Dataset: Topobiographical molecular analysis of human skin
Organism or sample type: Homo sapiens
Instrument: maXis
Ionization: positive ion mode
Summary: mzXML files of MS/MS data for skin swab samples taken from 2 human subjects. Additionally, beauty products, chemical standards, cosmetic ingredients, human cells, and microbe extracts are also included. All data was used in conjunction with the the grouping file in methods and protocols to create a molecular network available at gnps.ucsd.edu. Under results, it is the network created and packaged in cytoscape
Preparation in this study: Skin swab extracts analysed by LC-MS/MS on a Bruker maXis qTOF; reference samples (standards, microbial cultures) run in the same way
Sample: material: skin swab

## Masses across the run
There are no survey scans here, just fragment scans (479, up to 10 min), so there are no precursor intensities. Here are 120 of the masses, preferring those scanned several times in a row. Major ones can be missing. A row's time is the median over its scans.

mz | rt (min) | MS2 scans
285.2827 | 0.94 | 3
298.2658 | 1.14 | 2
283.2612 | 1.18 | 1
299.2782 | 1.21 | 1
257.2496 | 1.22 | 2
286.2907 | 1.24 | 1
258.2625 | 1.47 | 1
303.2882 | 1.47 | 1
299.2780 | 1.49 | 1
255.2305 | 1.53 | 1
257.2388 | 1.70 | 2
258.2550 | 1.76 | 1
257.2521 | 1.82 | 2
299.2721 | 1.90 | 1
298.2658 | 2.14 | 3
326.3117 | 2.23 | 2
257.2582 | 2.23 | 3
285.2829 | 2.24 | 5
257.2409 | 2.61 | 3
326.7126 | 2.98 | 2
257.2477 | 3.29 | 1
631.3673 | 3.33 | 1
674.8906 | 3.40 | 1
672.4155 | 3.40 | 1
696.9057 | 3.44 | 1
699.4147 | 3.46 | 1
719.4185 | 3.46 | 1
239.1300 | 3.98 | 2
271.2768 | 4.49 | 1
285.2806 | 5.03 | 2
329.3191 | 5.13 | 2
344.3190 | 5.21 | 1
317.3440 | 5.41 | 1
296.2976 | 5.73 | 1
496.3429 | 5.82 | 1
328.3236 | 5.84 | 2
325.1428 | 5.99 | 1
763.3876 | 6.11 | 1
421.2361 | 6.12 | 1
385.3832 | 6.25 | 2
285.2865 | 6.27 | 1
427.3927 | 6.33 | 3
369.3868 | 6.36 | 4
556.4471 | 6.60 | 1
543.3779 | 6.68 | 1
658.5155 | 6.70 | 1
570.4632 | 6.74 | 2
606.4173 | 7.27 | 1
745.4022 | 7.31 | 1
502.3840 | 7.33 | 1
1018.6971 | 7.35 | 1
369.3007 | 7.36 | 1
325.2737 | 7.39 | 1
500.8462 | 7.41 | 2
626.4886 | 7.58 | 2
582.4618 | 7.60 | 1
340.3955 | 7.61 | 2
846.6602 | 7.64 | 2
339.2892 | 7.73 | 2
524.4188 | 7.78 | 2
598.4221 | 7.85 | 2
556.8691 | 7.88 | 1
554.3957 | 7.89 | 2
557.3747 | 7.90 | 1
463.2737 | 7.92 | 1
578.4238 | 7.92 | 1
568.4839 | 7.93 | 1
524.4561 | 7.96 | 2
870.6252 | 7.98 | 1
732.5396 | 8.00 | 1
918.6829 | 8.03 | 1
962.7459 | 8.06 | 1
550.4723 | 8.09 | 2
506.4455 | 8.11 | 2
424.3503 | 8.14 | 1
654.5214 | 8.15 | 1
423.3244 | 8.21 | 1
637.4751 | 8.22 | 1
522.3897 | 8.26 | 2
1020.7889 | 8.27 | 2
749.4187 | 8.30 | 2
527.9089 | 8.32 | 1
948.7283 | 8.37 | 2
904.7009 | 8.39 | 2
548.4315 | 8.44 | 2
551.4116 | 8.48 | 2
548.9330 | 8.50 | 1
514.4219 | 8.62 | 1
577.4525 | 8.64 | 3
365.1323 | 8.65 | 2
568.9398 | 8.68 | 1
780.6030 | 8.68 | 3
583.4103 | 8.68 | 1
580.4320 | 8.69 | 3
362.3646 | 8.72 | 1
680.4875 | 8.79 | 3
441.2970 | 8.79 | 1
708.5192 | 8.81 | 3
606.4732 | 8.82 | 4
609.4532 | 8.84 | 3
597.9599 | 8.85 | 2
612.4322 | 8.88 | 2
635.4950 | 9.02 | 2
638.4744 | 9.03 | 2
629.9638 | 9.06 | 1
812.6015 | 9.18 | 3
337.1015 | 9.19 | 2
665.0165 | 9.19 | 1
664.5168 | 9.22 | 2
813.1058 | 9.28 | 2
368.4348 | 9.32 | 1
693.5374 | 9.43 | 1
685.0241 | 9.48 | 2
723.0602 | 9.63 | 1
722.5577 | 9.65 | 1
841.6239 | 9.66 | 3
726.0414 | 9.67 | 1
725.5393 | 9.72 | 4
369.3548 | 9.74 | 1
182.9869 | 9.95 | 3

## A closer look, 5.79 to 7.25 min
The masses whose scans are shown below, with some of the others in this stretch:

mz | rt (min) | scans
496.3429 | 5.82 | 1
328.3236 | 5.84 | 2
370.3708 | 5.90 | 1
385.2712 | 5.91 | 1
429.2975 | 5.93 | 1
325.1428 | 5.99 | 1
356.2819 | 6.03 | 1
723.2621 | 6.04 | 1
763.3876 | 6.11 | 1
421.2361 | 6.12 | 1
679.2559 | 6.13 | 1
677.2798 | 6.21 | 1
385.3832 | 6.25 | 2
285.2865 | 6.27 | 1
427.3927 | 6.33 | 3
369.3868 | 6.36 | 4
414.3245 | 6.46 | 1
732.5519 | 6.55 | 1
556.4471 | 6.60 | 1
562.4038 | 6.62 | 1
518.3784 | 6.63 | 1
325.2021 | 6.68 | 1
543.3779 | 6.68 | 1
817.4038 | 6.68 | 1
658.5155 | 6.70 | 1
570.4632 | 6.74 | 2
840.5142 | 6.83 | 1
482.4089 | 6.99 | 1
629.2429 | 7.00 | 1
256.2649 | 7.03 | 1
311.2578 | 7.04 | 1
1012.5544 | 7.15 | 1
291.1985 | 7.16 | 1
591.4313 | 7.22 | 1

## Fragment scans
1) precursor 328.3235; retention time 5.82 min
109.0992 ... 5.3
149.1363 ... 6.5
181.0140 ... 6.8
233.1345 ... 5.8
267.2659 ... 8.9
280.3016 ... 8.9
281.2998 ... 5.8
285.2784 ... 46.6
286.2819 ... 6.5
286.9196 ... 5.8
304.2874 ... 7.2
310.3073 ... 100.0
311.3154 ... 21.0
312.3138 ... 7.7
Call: Ion formula probably C20H42NO2+. Confidence 0.84.
Annotated peaks:
- 109.0992 C8H13+
- 267.2659 C18H35O+ loss of C2H7NO
- 280.3016 C19H38N+ loss of CH4O2
- 285.2784 C18H37O2+ loss of C2H5N
- 310.3073 C20H40NO+ loss of H2O

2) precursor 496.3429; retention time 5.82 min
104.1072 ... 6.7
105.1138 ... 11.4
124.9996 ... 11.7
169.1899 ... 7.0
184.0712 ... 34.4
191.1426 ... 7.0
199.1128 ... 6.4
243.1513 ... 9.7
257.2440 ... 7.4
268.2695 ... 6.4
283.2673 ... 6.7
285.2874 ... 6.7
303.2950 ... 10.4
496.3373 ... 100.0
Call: Ion formula probably C24H51NO7P+. Confidence 0.79.
Annotated peaks:
- 104.1072 C5H14NO+
- 124.9996 C2H6O4P+
- 184.0712 C5H15NO4P+
- 191.1426 C13H19O+
- 199.1128 C14H15O+
- 257.2440 C16H33O2+
- 496.3373 precursor

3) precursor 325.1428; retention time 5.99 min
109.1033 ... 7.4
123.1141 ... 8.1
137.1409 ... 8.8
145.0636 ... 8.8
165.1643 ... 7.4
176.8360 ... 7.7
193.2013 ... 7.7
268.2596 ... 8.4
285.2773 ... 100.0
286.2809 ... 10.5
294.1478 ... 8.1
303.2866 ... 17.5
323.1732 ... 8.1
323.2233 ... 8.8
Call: Composition C20H21O4+; not identified further. A better scan would help confirm this. Much of the strong signal is not assigned to this ion.

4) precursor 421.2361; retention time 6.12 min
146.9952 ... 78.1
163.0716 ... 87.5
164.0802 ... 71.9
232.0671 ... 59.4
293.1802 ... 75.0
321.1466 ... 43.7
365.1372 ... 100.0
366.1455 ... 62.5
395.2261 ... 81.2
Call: Composition C18H39NaO7P+; not identified further. A better scan would help confirm this.

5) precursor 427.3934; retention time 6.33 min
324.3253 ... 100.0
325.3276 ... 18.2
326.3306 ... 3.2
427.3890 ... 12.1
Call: Tentatively carboxymethyl-dimethyl-[3-(octadecanoylamino)propyl]azanium, CCCCCCCCCCCCCCCCCC(=O)NCCC[N+](C)(C)CC(=O)[O-] or a related isomer (C25H50N2O3, [M+H]+). Confidence 0.69.
Annotated peaks:
- 324.3253 C21H42NO+
- 427.3890 precursor

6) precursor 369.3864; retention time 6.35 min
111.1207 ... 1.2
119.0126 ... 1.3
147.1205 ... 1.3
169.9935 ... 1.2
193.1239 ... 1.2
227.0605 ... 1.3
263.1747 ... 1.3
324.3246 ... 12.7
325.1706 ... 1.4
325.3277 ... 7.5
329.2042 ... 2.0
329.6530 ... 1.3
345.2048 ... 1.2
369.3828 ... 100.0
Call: Composition C23H49N2O+; not identified further. A better scan would help confirm this.

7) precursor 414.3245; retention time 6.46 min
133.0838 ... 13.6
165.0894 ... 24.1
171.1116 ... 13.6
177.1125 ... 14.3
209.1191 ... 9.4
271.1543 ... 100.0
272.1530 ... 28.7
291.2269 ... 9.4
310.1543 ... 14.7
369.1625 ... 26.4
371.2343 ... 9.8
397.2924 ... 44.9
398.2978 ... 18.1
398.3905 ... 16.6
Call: C23H44NO5+; most likely C23H40O5 as [M+NH4]+. No structure assigned. A better scan would help confirm this. Confidence 0.82.
Annotated peaks:
- 165.0894 C10H13O2+
- 271.1543 C14H23O5+
- 397.2924 C23H41O5+ loss of NH3
Possible structures for C23H40O5 [M+NH4]+ (probability):
- CCCCCCC(C)(C)c1ccc(OCCOCCOCCOCCO)cc1 (0.33)
- none of these (0.67)

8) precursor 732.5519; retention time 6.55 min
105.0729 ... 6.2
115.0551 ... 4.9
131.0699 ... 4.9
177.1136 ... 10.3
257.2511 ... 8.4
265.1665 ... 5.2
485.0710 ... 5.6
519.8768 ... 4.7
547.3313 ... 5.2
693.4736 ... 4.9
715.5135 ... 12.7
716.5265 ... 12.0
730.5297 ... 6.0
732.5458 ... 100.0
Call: Ion formula probably C36H78NO13+.

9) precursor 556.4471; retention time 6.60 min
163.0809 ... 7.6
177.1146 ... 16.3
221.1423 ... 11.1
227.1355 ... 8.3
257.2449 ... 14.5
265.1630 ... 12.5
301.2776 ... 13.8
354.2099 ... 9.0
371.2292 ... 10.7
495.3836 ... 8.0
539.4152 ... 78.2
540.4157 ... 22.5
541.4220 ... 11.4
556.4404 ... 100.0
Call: Ion formula probably C28H62NO9+. A better scan would help confirm this. Confidence 0.74.
Annotated peaks:
- 257.2449 C16H33O2+
- 265.1630 C12H25O6+
- 371.2292 C16H35O9+
- 495.3836 C26H55O8+ loss of C2H7NO
- 539.4152 C28H59O9+ loss of NH3
- 556.4404 precursor

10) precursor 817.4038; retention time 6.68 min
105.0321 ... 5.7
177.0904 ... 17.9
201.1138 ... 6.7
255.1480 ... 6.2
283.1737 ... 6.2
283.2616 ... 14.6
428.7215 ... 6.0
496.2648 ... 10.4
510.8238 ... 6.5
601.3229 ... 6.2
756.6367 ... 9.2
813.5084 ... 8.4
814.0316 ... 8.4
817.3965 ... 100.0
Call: Ion formula probably C41H62NaO15+. Another ion of the same compound would help confirm this. Confidence 0.69.
Annotated peaks:
- 177.0904 C11H13O2+
- 283.1737 C12H27O7+
- 283.2616 C18H35O2+
- 817.3965 precursor

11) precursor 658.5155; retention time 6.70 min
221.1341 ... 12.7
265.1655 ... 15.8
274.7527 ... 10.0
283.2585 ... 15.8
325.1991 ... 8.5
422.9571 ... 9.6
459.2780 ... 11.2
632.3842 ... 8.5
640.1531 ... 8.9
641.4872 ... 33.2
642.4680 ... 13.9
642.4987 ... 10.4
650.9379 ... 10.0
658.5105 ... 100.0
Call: Ion formula probably C33H72NO11+. A better scan would help confirm this.

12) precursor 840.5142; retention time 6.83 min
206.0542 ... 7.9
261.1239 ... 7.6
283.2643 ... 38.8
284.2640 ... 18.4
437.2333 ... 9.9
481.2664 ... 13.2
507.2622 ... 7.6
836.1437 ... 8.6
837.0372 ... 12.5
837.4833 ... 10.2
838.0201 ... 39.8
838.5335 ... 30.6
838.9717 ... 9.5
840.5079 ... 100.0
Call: Ion formula probably C42H75NNaO14+. Another ion of the same compound would help confirm this.

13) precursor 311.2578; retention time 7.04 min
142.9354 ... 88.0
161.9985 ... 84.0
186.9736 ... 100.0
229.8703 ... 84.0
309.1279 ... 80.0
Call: Ion formula probably C19H35O3+. A better scan would help confirm this.

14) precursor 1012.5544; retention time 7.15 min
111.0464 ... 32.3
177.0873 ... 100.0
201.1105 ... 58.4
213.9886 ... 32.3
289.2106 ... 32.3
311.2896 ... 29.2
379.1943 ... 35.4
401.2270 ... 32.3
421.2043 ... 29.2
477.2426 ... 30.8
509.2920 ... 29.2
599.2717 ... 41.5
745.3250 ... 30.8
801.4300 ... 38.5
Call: Ion formula probably C53H84NNaO14P+. Confidence 0.69.
Annotated peaks:
- 177.0873 C9H14NaO2+
- 289.2106 C17H30NaO2+
- 311.2896 C20H39O2+
Possible structures for C53H84NO14P [M+Na]+ (probability):
- Ridaforolimus, COC1CC2CCC(C)C(O)(O2)C(=O)C(=O)N2CCCCC2C(=O)OC(C(C)CC2CCC(OP(C)(C)=O)C(OC)C2)CC(=O)C(C)C=C(C)C(O)C(OC)C(=O)C(C)CC(C)C=CC=CC=C1C (0.46)
- COC1CC2CCC(C)C(O)(O2)C(=O)C(=O)N2CCCCC2C(=O)OC(C(C)CC2CCC(OP(C)(C)=O)C(OC)C2)CC(=O)C(C)=CC(C)C(O)C(OC)C(=O)C(C)CC(C)C=CC=CC=C1C (0.03)
- none of these (0.51)

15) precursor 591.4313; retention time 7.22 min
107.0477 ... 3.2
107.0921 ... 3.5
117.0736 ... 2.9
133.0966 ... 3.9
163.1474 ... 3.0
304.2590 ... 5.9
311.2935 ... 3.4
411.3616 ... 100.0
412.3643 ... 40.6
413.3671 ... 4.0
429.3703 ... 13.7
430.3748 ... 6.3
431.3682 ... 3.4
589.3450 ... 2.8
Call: C35H59O7+; most likely C35H58O7 as [M+H]+. No structure assigned. Confidence 0.77.
Annotated peaks:
- 411.3616 C29H47O+
- 429.3703 C29H49O2+
Possible structures for C35H58O7 [M+H]+ (probability):
- CCC(CCC(C)C1CCC2C3C(=O)C=C4CC(OC5OC(CO)C(O)C(O)C5O)CCC4(C)C3CCC12C)C(C)C (0.45)
- none of these (0.55)

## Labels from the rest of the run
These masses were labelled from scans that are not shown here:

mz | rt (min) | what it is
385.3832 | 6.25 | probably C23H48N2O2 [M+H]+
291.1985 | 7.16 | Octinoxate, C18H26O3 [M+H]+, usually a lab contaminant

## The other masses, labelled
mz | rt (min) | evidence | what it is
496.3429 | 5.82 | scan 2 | tentatively C24H51NO7P+
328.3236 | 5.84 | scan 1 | tentatively C20H42NO2+
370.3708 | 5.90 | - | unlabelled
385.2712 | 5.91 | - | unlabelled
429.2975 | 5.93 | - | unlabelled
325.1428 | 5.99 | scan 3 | probably C20H21O4+ (the spectrum may be mixed)
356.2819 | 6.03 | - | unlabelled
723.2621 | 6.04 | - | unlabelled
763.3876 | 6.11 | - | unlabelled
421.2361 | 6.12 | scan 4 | probably C18H39NaO7P+
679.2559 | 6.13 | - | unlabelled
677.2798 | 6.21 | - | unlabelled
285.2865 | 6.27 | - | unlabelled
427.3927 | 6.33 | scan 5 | tentatively carboxymethyl-dimethyl-[3-(octadecanoylamino)propyl]azanium or an isomer, C25H50N2O3 [M+H]+, usually a lab contaminant
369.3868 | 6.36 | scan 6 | probably C23H49N2O+
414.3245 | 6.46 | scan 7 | probably C23H40O5 [M+NH4]+
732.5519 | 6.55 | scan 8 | tentatively C36H78NO13+
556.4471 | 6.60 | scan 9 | tentatively C28H62NO9+
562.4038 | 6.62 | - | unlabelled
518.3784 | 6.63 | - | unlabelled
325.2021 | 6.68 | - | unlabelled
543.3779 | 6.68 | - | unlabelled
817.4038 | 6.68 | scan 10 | tentatively C41H62NaO15+
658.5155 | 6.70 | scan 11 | tentatively C33H72NO11+
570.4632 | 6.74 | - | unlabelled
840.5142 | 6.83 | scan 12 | tentatively C42H75NNaO14+
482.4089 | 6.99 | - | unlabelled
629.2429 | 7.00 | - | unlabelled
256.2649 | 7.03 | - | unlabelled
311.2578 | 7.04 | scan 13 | tentatively C19H35O3+
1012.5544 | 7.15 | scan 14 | tentatively C53H84NNaO14P+
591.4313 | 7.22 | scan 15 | probably C35H58O7 [M+H]+